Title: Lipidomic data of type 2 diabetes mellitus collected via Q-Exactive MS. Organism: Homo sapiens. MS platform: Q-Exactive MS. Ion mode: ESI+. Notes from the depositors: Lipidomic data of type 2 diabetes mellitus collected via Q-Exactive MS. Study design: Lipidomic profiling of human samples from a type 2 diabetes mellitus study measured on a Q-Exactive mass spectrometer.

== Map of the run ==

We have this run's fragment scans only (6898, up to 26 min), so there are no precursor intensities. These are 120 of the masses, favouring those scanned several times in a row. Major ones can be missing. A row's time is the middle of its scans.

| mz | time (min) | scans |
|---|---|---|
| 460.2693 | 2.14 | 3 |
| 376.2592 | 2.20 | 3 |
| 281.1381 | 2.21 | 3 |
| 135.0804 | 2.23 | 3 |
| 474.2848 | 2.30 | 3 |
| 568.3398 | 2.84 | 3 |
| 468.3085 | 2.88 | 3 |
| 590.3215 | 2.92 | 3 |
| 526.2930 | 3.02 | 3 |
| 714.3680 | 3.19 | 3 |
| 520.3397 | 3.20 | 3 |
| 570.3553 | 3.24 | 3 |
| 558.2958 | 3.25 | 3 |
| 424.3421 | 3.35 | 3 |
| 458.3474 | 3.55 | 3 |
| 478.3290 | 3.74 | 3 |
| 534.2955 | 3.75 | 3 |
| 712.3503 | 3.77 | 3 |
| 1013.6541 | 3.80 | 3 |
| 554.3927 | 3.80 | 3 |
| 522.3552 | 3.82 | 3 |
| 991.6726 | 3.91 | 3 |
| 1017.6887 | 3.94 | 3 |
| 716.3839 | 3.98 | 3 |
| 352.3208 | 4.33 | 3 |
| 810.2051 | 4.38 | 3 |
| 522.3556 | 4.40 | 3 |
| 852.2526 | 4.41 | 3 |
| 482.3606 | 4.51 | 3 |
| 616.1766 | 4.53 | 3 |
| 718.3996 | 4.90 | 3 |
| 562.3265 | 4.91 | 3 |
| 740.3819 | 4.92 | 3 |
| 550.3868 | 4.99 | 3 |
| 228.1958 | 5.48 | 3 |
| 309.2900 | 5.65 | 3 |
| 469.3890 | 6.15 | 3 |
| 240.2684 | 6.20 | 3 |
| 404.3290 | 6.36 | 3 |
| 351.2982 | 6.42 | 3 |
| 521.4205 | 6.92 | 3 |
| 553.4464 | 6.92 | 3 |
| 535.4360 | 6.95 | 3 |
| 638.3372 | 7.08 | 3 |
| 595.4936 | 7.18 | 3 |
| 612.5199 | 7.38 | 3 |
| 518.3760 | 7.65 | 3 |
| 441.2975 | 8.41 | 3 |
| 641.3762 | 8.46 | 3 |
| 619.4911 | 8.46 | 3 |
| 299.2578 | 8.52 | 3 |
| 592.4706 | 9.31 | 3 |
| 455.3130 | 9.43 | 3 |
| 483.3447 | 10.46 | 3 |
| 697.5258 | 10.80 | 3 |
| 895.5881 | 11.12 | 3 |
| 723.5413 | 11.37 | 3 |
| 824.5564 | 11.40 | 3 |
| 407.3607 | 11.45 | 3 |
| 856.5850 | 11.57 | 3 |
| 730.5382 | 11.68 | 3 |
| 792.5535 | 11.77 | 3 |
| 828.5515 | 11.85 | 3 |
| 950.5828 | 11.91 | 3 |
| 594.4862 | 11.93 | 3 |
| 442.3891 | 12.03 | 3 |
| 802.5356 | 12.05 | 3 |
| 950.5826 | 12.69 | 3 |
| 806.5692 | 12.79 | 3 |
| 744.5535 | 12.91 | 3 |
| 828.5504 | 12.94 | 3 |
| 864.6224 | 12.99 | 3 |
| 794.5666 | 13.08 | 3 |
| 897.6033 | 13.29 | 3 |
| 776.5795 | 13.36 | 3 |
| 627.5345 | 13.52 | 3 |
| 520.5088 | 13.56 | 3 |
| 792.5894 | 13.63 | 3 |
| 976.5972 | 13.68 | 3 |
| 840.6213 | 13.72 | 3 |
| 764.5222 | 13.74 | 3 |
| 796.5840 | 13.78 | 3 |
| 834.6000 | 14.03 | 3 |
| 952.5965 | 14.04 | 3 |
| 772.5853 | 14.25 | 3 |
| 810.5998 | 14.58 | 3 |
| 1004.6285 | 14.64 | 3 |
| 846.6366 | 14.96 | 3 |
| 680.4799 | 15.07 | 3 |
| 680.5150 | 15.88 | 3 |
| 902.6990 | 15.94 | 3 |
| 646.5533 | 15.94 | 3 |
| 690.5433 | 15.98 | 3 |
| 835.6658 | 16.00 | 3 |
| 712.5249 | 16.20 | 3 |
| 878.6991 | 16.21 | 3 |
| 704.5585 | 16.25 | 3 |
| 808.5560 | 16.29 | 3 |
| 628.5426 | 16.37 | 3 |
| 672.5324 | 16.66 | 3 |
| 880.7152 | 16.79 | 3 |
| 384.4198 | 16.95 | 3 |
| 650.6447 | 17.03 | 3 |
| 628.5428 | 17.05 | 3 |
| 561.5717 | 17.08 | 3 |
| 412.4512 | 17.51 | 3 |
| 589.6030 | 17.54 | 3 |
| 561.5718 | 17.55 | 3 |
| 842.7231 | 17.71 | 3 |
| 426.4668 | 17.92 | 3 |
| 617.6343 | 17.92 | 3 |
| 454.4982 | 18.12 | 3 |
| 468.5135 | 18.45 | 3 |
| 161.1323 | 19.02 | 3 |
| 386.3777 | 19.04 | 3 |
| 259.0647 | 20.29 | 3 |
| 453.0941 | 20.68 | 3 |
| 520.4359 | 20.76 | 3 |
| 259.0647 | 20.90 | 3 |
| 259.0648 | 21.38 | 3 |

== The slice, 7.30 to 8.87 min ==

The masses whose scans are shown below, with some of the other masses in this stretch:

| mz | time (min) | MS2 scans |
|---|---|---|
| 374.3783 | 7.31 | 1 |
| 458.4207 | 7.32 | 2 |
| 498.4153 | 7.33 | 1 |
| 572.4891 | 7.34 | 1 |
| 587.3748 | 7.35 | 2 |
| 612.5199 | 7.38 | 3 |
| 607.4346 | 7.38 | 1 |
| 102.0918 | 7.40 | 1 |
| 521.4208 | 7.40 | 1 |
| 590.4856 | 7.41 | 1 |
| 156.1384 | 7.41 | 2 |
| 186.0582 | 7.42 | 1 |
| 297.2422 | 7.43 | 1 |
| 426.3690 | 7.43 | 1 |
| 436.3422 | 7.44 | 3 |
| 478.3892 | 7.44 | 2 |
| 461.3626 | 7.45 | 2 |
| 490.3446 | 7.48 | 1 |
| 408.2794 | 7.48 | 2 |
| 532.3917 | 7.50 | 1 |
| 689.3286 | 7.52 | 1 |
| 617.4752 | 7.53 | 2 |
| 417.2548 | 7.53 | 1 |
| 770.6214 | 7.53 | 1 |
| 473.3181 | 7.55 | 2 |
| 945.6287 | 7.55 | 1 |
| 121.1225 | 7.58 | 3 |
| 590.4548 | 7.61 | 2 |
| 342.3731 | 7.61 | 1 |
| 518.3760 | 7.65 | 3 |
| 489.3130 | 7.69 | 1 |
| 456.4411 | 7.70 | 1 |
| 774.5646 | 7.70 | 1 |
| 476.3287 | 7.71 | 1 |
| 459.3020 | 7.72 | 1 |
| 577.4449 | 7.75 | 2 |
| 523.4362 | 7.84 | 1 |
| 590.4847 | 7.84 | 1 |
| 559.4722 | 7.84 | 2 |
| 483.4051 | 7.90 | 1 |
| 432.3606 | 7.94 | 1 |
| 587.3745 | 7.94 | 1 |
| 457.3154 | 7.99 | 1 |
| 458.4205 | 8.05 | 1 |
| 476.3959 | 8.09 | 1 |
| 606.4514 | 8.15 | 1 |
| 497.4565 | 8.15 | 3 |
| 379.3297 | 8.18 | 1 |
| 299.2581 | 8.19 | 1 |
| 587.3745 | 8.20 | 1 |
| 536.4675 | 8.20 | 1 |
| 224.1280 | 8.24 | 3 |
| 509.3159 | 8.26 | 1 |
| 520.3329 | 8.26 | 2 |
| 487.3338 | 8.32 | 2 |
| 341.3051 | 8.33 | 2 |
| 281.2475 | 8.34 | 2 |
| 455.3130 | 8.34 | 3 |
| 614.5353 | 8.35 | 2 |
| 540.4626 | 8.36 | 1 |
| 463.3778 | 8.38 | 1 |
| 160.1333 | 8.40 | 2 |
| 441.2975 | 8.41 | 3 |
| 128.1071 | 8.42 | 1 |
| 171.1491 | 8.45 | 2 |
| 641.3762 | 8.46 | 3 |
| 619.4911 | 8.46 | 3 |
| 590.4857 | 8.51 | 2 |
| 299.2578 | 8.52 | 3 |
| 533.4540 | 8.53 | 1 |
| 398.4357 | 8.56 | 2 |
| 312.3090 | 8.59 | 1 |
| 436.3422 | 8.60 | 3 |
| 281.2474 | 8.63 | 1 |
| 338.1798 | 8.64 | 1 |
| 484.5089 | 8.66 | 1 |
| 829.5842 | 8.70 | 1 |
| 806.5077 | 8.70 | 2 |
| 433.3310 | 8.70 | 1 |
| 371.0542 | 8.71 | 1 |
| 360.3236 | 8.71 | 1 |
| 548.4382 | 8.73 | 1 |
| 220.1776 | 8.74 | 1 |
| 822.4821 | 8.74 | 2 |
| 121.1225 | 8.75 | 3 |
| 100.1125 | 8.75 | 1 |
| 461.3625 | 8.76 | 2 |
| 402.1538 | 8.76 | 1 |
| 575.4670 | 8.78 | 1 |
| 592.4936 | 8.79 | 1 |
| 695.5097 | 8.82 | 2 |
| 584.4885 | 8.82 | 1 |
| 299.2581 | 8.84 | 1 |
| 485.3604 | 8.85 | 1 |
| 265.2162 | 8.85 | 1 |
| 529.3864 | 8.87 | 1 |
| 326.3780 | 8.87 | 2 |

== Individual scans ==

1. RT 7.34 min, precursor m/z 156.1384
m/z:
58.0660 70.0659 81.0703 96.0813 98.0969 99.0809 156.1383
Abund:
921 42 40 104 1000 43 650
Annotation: Fragment formulas: 98.0969 C6H12N+, 58.0660 C3H8N+. Tentatively Triacetonamine, CC1(C)CC(=O)CC(C)(C)N1 (C9H17NO, [M+H]+). Confidence 0.66.
Possible structures for C9H17NO [M+H]+ (probability): 0.66 Triacetonamine, CC1(C)CC(=O)CC(C)(C)N1; 0.34 none of these

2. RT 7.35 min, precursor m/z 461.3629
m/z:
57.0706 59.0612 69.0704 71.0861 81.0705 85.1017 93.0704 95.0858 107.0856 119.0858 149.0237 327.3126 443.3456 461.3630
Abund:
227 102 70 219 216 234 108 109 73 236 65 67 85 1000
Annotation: Fragment formulas: 119.0858 C9H11+, 85.1017 C6H13+, 57.0706 C4H9+. Tentative composition C29H49O4+. Confidence 0.80.
Possible structures for C29H48O4 [M+H]+ (probability): 0.04 CC(=O)OC1CCC2(C)C3CCC4(C)C(C(C)CCCC(C)C)CCC4C3CC(=O)C2(O)C1; 0.03 CC(C)CCCC(C)C1CCC2C3=C(CCC21C)C1(C)CCC(OCCCO)CC1C(=O)O3; 0.03 methyl 11-[5-(1-hydroxytridecyl)furan-2-yl]undec-10-ynoate, CCCCCCCCCCCCC(O)c1ccc(C#CCCCCCCCCC(=O)OC)o1; 0.90 none of these

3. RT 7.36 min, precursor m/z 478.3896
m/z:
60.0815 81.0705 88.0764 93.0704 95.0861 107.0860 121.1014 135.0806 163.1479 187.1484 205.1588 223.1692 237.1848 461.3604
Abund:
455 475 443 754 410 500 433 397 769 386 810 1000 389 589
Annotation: Assigned ions: 223.1692 C14H23O2+, 205.1588 C14H21O+, 163.1479 C12H19+. Tentative composition C29H52NO4+. Confidence 0.52.

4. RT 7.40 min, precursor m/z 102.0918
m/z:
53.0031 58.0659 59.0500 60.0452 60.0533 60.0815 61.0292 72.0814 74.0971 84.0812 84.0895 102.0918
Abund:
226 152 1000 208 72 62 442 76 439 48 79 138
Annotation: Fragments: 74.0971 C4H12N+, 60.0452 C2H6NO+, 59.0500 C3H7O+. Tentative composition C5H12NO+. Confidence 0.90.

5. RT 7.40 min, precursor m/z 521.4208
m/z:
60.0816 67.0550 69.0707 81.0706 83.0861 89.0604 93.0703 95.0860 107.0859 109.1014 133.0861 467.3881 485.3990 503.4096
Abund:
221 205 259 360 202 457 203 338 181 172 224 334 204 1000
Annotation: By mass alone: 133.0861 C6H13O3+, 95.0860 C7H11+, 89.0604 C4H9O2+, 81.0706 C6H9+, 67.0550 C5H7+.

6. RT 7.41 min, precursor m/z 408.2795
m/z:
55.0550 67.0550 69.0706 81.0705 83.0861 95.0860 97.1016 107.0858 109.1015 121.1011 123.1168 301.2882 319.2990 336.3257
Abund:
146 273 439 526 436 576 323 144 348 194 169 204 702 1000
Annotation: By mass alone: 109.1015 C8H13+, 95.0860 C7H11+, 83.0861 C6H11+, 81.0705 C6H9+, 69.0706 C5H9+.

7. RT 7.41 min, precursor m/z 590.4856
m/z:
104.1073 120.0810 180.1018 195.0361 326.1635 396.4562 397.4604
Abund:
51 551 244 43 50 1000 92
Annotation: By mass alone: 120.0810 C8H10N+, 104.1073 C5H14NO+.

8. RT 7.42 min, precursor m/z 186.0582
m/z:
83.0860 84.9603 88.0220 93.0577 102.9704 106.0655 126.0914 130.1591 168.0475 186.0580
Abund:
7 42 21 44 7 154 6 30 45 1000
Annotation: Tentative composition C8H12NO2S+. Confidence 0.62.

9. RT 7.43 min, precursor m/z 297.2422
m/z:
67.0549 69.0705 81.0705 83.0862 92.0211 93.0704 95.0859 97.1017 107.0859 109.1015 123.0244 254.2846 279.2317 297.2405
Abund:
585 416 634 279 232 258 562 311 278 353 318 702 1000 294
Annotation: Fragments: 109.1015 C8H13+, 97.1017 C7H13+, 95.0859 C7H11+, 81.0705 C6H9+, 69.0705 C5H9+, 67.0549 C5H7+. Ion formula C18H33O3+; adduct and structure open. Confidence 1.00.

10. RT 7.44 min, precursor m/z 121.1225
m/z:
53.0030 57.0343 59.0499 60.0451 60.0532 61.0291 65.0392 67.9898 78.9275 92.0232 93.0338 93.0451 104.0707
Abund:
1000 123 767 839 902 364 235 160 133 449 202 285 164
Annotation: Unknown.

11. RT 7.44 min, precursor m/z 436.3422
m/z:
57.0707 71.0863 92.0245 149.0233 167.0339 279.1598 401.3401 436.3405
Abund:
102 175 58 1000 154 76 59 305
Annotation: Peaks explained: 167.0339 C8H7O4+, 149.0233 C8H5O3+, 71.0863 C5H11+. C26H46NO4+; most likely C26H42O4 as [M+NH4]+. No structure assigned. Confidence 0.89. Likely class: Benzene and substituted derivatives.
Possible structures for C26H42O4 [M+NH4]+ (probability): 0.11 Dinonyl phthalate, CCCCCCCCCOC(=O)c1ccccc1C(=O)OCCCCCCCCC; 0.05 Octyl decyl phthalate, CCCCCCCCCCOC(=O)c1ccccc1C(=O)OCCCCCCCC; 0.04 1-O-heptyl 2-O-undecyl benzene-1,2-dicarboxylate, CCCCCCCCCCCOC(=O)c1ccccc1C(=O)OCCCCCCC; 0.03 bis(2-ethylheptyl) benzene-1,2-dicarboxylate, CCCCCC(CC)COC(=O)c1ccccc1C(=O)OCC(CC)CCCCC; 0.77 none of these

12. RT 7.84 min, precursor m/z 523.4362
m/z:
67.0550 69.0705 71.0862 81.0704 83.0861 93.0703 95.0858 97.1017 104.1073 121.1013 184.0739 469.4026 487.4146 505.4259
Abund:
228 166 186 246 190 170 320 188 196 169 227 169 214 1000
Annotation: Fragment formulas: 505.4259 C32H57O4+, 487.4146 C32H55O3+, 95.0858 C7H11+, 83.0861 C6H11+, 81.0704 C6H9+, 67.0550 C5H7+. Level 4: C32H59O5+.

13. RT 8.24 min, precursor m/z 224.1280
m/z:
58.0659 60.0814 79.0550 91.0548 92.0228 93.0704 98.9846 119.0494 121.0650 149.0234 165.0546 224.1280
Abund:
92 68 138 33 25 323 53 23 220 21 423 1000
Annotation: Ion formula C12H18NO3+; adduct and structure open. Confidence 1.00.
Possible structures for C12H18NO3 [M]+ (probability): 0.10 tyrosine betaine, C[N+](C)(C)C(Cc1ccc(O)cc1)C(=O)O; 0.05 C[N+](C)(C)CC(OC(=O)O)c1ccccc1 (in silico); 0.85 none of these

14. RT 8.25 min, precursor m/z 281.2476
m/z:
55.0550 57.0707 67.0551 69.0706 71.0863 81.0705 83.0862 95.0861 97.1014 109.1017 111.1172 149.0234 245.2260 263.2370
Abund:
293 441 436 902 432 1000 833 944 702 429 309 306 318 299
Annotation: Fragment formulas: 95.0861 C7H11+, 83.0862 C6H11+, 81.0705 C6H9+, 69.0706 C5H9+. Ion formula C18H33O2+; adduct and structure open. Confidence 1.00. Likely class: Fatty Acyls.

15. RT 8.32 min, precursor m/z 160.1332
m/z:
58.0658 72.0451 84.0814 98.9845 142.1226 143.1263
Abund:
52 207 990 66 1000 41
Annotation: Assigned ions: 142.1226 C8H16NO+, 84.0814 C5H10N+, 72.0451 C3H6NO+. Ion formula C8H18NO2+; adduct and structure open. Confidence 1.00.

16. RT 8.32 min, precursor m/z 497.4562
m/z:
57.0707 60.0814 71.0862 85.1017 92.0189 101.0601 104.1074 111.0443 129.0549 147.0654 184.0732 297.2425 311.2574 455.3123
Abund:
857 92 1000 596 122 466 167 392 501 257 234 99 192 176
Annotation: Fragments: 129.0549 C6H9O3+, 111.0443 C6H7O2+, 101.0601 C5H9O2+, 85.1017 C6H13+, 71.0862 C5H11+, 57.0707 C4H9+. Ion formula C31H61O4+; adduct and structure open. Confidence 0.99. Likely class: Fatty Acyls.

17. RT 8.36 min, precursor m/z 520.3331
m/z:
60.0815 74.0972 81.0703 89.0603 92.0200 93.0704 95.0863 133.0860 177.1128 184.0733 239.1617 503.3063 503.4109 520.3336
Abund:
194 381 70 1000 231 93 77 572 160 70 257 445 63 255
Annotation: Fragments: 503.3063 C22H47O12+, 177.1128 C8H17O4+, 133.0860 C6H13O3+, 95.0863 C7H11+, 93.0704 C7H9+, 89.0603 C4H9O2+. Ion formula C22H50NO12+; adduct and structure open. Confidence 0.95. Likely class: Organooxygen compounds.

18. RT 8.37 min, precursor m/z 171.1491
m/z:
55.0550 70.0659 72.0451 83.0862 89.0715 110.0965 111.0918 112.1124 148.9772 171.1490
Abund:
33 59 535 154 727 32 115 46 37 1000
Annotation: Fragment formulas: 89.0715 C3H9N2O+, 72.0451 C3H6NO+. C9H19N2O+; most likely C9H18N2O as [M+H]+. No structure assigned. Confidence 0.92.
Possible structures for C9H18N2O [M+H]+ (probability): 0.28 3-Cyclohexyl-1,1-dimethylurea, CN(C)C(=O)NC1CCCCC1; 0.72 none of these

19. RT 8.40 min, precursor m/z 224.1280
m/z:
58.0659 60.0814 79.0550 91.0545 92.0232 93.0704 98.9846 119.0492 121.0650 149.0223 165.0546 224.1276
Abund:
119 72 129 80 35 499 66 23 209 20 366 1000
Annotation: Peaks explained: 165.0546 C9H9O3+, 93.0704 C7H9+. Ion formula C12H18NO3+; adduct and structure open. Confidence 1.00.
Possible structures for C12H18NO3 [M]+ (probability): 0.10 tyrosine betaine, C[N+](C)(C)C(Cc1ccc(O)cc1)C(=O)O; 0.05 C[N+](C)(C)CC(OC(=O)O)c1ccccc1 (in silico); 0.85 none of these

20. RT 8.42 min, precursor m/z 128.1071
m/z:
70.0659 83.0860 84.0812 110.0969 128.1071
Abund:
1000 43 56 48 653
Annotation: Fragment formulas: 110.0969 C7H12N+, 84.0812 C5H10N+, 83.0860 C6H11+, 70.0659 C4H8N+. Ion formula C7H14NO+; adduct and structure open. Confidence 0.99.

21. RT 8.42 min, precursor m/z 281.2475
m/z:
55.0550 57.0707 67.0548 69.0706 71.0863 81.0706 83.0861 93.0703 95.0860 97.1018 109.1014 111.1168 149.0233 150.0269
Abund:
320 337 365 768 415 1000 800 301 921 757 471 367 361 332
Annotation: Fragments: 95.0860 C7H11+, 81.0706 C6H9+. Ion formula C18H33O2+; adduct and structure open. Confidence 1.00. Likely class: Fatty Acyls.

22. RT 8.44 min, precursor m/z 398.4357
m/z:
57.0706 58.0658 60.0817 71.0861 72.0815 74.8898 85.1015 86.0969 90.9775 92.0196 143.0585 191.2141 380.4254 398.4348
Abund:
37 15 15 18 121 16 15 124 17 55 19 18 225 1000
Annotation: Assigned product ions: 380.4254 C26H54N+, 86.0969 C5H12N+. C26H56NO+; most likely C26H55NO as [M+H]+. No structure assigned. Confidence 0.92.
Possible structures for C26H55NO [M+H]+ (probability): 0.12 CCCCCCCCCCCCCCCCCCCCCCCNCC(C)O (in silico); 0.03 N,N-diethyldocosan-1-amine oxide, CCCCCCCCCCCCCCCCCCCCCC[N+]([O-])(CC)CC; 0.85 none of these

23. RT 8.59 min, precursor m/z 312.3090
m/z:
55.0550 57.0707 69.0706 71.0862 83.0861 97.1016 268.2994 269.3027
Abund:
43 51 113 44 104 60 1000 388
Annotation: Tentative composition C19H39N2O+. The selected precursor is its M+1 isotope peak.

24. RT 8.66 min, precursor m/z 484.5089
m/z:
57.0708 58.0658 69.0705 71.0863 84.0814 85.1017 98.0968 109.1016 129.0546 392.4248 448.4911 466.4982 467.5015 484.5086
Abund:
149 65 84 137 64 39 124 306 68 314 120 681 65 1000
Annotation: C31H66NO2+; most likely C31H65NO2 as [M+H]+. No structure assigned. Confidence 0.90.

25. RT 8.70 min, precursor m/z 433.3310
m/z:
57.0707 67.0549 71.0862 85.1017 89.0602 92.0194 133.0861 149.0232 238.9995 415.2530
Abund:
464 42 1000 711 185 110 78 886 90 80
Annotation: Peaks explained: 149.0232 C8H5O3+, 85.1017 C6H13+, 71.0862 C5H11+, 67.0549 C5H7+, 57.0707 C4H9+. C27H45O4+; most likely C27H44O4 as [M+H]+. No structure assigned. Confidence 0.90. Likely class: Benzene and substituted derivatives.
Possible structures for C27H44O4 [M+H]+ (probability): 0.14 CC(C)CCCCCCCOC(=O)c1ccccc1C(=O)OCCCCCCC(C)C; 0.09 2-O-decyl 1-O-nonyl benzene-1,2-dicarboxylate, CCCCCCCCCCOC(=O)c1ccccc1C(=O)OCCCCCCCCC; 0.77 none of these

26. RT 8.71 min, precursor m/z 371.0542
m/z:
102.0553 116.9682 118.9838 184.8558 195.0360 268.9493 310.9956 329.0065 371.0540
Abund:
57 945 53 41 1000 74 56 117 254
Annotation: Likely metal adduct ion. Confidence 0.78.

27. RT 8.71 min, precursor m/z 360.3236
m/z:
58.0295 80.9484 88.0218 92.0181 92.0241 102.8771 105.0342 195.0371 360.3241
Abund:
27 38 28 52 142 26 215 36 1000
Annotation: Ion formula C22H43NNaO+; adduct and structure open. Another ion of the same compound would help confirm this.

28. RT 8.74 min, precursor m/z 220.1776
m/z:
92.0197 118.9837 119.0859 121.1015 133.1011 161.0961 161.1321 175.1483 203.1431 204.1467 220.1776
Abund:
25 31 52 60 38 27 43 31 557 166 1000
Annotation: Unassigned.

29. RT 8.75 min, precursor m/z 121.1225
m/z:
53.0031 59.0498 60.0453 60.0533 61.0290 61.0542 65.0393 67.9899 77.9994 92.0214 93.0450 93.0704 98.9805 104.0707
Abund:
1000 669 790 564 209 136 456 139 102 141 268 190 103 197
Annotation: No confident match or formula.

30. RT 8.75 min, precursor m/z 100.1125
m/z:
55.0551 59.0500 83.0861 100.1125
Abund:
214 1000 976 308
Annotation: Ion formula C6H14N+; adduct and structure open. Confidence 0.97.

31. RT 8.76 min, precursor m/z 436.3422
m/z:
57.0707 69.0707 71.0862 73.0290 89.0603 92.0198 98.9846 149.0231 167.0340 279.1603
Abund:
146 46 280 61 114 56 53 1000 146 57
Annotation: Assigned ions: 279.1603 C16H23O4+, 167.0340 C8H7O4+, 149.0231 C8H5O3+, 73.0290 C3H5O2+, 71.0862 C5H11+, 57.0707 C4H9+. C26H46NO4+; most likely C26H42O4 as [M+NH4]+. No structure assigned. Confidence 0.89. Likely class: Benzene and substituted derivatives.
Possible structures for C26H42O4 [M+NH4]+ (probability): 0.11 Dinonyl phthalate, CCCCCCCCCOC(=O)c1ccccc1C(=O)OCCCCCCCCC; 0.05 Octyl decyl phthalate, CCCCCCCCCCOC(=O)c1ccccc1C(=O)OCCCCCCCC; 0.04 1-O-heptyl 2-O-undecyl benzene-1,2-dicarboxylate, CCCCCCCCCCCOC(=O)c1ccccc1C(=O)OCCCCCCC; 0.03 bis(2-ethylheptyl) benzene-1,2-dicarboxylate, CCCCCC(CC)COC(=O)c1ccccc1C(=O)OCC(CC)CCCCC; 0.77 none of these

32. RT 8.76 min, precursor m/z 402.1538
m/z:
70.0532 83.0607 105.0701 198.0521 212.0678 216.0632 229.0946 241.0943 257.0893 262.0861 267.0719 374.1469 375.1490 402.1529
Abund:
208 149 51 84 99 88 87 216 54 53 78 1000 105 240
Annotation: By mass alone: 105.0701 C8H9+, 83.0607 C4H7N2+.

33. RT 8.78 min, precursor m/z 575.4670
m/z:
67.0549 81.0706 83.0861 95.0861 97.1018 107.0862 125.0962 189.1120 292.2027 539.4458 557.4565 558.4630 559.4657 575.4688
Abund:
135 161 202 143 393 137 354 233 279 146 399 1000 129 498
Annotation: C36H63O5+; most likely C36H62O5 as [M+H]+. No structure assigned. A better scan would help confirm this. Confidence 0.79.

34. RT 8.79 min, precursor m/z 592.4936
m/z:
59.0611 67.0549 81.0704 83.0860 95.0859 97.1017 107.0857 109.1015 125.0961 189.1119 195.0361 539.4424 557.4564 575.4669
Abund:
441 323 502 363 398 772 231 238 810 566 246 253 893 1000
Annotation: Comes out with scan 33, and together they fit one molecule, C36H62O5, as [M+H]+ there and [M+NH4]+ here. That would make the ion C36H66NO5+.

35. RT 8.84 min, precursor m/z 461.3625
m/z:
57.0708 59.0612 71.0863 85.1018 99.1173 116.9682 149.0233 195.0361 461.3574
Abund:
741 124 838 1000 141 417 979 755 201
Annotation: Fragment formulas: 149.0233 C8H5O3+, 85.1018 C6H13+, 71.0863 C5H11+. Tentatively CC(C)CCCCCCCCOC(=O)c1ccccc1C(=O)OCCCCCCCC(C)C or a related isomer (C29H48O4, [M+H]+). Confidence 0.51. Likely class: Benzene and substituted derivatives.
Possible structures for C29H48O4 [M+H]+ (probability): 0.16 CC(C)CCCCCCCCOC(=O)c1ccccc1C(=O)OCCCCCCCC(C)C; 0.08 1-O-decyl 2-O-undecyl benzene-1,2-dicarboxylate, CCCCCCCCCCCOC(=O)c1ccccc1C(=O)OCCCCCCCCCC; 0.05 CC(C)CCCCCCCCCCOC(=O)c1ccccc1C(=O)OCCCCCC(C)C; 0.04 1-O-decyl 2-O-(9-methyldecyl) benzene-1,2-dicarboxylate, CCCCCCCCCCOC(=O)c1ccccc1C(=O)OCCCCCCCCC(C)C; 0.03 2-O-(8-methylnonyl) 1-O-undecyl benzene-1,2-dicarboxylate, CCCCCCCCCCCOC(=O)c1ccccc1C(=O)OCCCCCCCC(C)C; 0.64 none of these

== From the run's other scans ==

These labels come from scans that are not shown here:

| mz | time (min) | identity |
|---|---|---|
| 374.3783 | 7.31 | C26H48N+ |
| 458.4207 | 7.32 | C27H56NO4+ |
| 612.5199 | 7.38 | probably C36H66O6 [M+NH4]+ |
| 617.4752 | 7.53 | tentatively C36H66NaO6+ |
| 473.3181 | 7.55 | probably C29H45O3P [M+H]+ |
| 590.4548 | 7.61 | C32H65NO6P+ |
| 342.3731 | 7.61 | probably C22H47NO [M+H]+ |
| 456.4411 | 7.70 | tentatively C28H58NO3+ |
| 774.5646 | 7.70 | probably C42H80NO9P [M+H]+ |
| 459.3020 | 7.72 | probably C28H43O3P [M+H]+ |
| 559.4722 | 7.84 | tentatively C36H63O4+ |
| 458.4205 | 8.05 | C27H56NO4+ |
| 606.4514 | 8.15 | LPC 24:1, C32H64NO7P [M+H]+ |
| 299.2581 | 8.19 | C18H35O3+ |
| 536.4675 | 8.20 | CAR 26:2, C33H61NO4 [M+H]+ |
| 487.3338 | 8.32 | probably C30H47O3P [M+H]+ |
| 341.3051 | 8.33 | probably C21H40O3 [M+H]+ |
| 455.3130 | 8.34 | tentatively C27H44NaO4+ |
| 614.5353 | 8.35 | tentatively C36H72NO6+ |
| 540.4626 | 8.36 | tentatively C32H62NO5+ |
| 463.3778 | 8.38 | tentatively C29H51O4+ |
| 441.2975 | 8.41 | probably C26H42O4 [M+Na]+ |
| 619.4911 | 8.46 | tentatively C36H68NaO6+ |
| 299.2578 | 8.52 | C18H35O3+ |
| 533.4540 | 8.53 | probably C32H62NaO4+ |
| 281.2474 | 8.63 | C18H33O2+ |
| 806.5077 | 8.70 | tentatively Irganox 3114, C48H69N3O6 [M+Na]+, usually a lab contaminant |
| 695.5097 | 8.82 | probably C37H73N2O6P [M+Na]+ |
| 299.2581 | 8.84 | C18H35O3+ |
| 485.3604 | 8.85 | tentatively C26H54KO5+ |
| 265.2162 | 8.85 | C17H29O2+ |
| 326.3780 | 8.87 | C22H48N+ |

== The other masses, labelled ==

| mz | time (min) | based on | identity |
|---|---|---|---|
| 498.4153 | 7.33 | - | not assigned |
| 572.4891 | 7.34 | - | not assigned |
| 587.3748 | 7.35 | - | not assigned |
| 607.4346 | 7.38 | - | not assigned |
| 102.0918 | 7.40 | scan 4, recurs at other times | tentatively C5H12NO+ (perhaps background, or a peak's tail) |
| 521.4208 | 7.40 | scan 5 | not assigned |
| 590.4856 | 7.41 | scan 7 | not assigned |
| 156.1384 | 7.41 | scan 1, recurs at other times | tentatively Triacetonamine, C9H17NO [M+H]+, usually a lab contaminant (perhaps background, or a peak's tail) |
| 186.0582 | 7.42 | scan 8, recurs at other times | tentatively C8H12NO2S+ (perhaps background, or a peak's tail) |
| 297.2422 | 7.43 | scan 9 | C18H33O3+ |
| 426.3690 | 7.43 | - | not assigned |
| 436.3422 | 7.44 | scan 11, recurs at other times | probably C26H42O4 [M+NH4]+ (perhaps background, or a peak's tail) |
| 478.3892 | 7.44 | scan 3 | tentatively C29H52NO4+ |
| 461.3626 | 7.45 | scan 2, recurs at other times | tentatively C29H49O4+ (perhaps background, or a peak's tail) |
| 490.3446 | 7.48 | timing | probably [M+NH4]+ of the molecule that gives 473.3181 (C29H45O3P) |
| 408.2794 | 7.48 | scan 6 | not assigned |
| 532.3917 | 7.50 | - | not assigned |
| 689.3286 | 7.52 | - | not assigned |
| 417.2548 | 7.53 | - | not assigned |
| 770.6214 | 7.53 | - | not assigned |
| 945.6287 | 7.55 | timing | probably [2M+H]+ of the molecule that gives 473.3181 (C29H45O3P) |
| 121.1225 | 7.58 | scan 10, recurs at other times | not assigned (perhaps background, or a peak's tail) |
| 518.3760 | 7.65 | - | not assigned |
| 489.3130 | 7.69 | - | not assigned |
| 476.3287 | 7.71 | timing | probably [M+NH4]+ of the molecule that gives 459.3020 (C28H43O3P) |
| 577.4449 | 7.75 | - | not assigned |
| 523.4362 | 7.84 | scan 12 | C32H59O5+ |
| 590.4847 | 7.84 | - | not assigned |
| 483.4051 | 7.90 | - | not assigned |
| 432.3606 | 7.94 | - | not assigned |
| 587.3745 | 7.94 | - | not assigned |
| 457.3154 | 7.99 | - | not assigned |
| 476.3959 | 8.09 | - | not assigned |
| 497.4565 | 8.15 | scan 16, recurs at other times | C31H61O4+ (perhaps background, or a peak's tail) |
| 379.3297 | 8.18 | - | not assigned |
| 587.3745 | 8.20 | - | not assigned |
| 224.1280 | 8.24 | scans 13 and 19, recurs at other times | C12H18NO3+ (perhaps background, or a peak's tail) |
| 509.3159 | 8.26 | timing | probably [M+Na]+ of the molecule that gives 487.3338 (C30H47O3P) |
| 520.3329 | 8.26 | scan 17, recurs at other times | C22H50NO12+ (perhaps background, or a peak's tail) |
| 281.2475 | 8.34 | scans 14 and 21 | C18H33O2+ |
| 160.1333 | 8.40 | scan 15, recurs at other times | C8H18NO2+ (perhaps background, or a peak's tail) |
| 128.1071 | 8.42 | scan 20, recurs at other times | C7H14NO+ (perhaps background, or a peak's tail) |
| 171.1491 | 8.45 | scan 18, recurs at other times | probably C9H18N2O [M+H]+ (perhaps background, or a peak's tail) |
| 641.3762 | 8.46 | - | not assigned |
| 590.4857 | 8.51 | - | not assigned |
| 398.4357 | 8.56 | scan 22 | probably C26H55NO [M+H]+ |
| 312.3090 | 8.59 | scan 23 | perhaps an isotope peak of C19H39N2O+ |
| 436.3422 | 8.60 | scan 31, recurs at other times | probably C26H42O4 [M+NH4]+ (perhaps background, or a peak's tail) |
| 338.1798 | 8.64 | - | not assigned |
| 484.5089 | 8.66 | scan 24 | probably C31H65NO2 [M+H]+ |
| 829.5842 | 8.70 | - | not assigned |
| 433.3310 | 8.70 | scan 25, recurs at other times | probably C27H44O4 [M+H]+ (perhaps background, or a peak's tail) |
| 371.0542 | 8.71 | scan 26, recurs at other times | probably a metal adduct ion (perhaps background, or a peak's tail) |
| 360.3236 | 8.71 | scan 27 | probably C22H43NNaO+ |
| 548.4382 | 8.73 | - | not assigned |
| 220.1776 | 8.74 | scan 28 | not assigned |
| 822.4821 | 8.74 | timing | probably [M+K]+ of the molecule that gives 806.5077 (tentatively Irganox 3114), usually a lab contaminant |
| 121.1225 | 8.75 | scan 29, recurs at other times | not assigned (perhaps background, or a peak's tail) |
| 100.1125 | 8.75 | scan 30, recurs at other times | C6H14N+ (perhaps background, or a peak's tail) |
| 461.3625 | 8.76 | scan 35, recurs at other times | tentatively CC(C)CCCCCCCCOC(=O)c1ccccc1C(=O)OCCCCCCCC(C)C or an isomer, C29H48O4 [M+H]+, usually a lab contaminant (perhaps background, or a peak's tail) |
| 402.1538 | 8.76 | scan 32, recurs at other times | not assigned (perhaps background, or a peak's tail) |
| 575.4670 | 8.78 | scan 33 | probably C36H62O5 [M+H]+ |
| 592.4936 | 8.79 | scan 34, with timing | probably [M+NH4]+ of the molecule that gives 575.4670 (C36H62O5) |
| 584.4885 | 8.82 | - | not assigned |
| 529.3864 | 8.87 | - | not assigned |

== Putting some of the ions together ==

- At 7.55 min, 3 masses probably come from one molecule, C29H45O3P: 473.3181 [M+H]+, 490.3446 [M+NH4]+ and 945.6287 [2M+H]+.
- At 7.72 min, 2 masses probably come from one molecule, C28H43O3P: 459.3020 [M+H]+ and 476.3287 [M+NH4]+.
- At 8.32 min, 2 masses probably come from one molecule, C30H47O3P: 487.3338 [M+H]+ and 509.3159 [M+Na]+.
- At 8.70 min, 2 masses probably come from one molecule, tentatively Irganox 3114 (C48H69N3O6), usually a lab contaminant: 806.5077 [M+Na]+ and 822.4821 [M+K]+.
- At 8.78 min, 2 masses probably come from one molecule, C36H62O5: 575.4670 [M+H]+ and 592.4936 [M+NH4]+.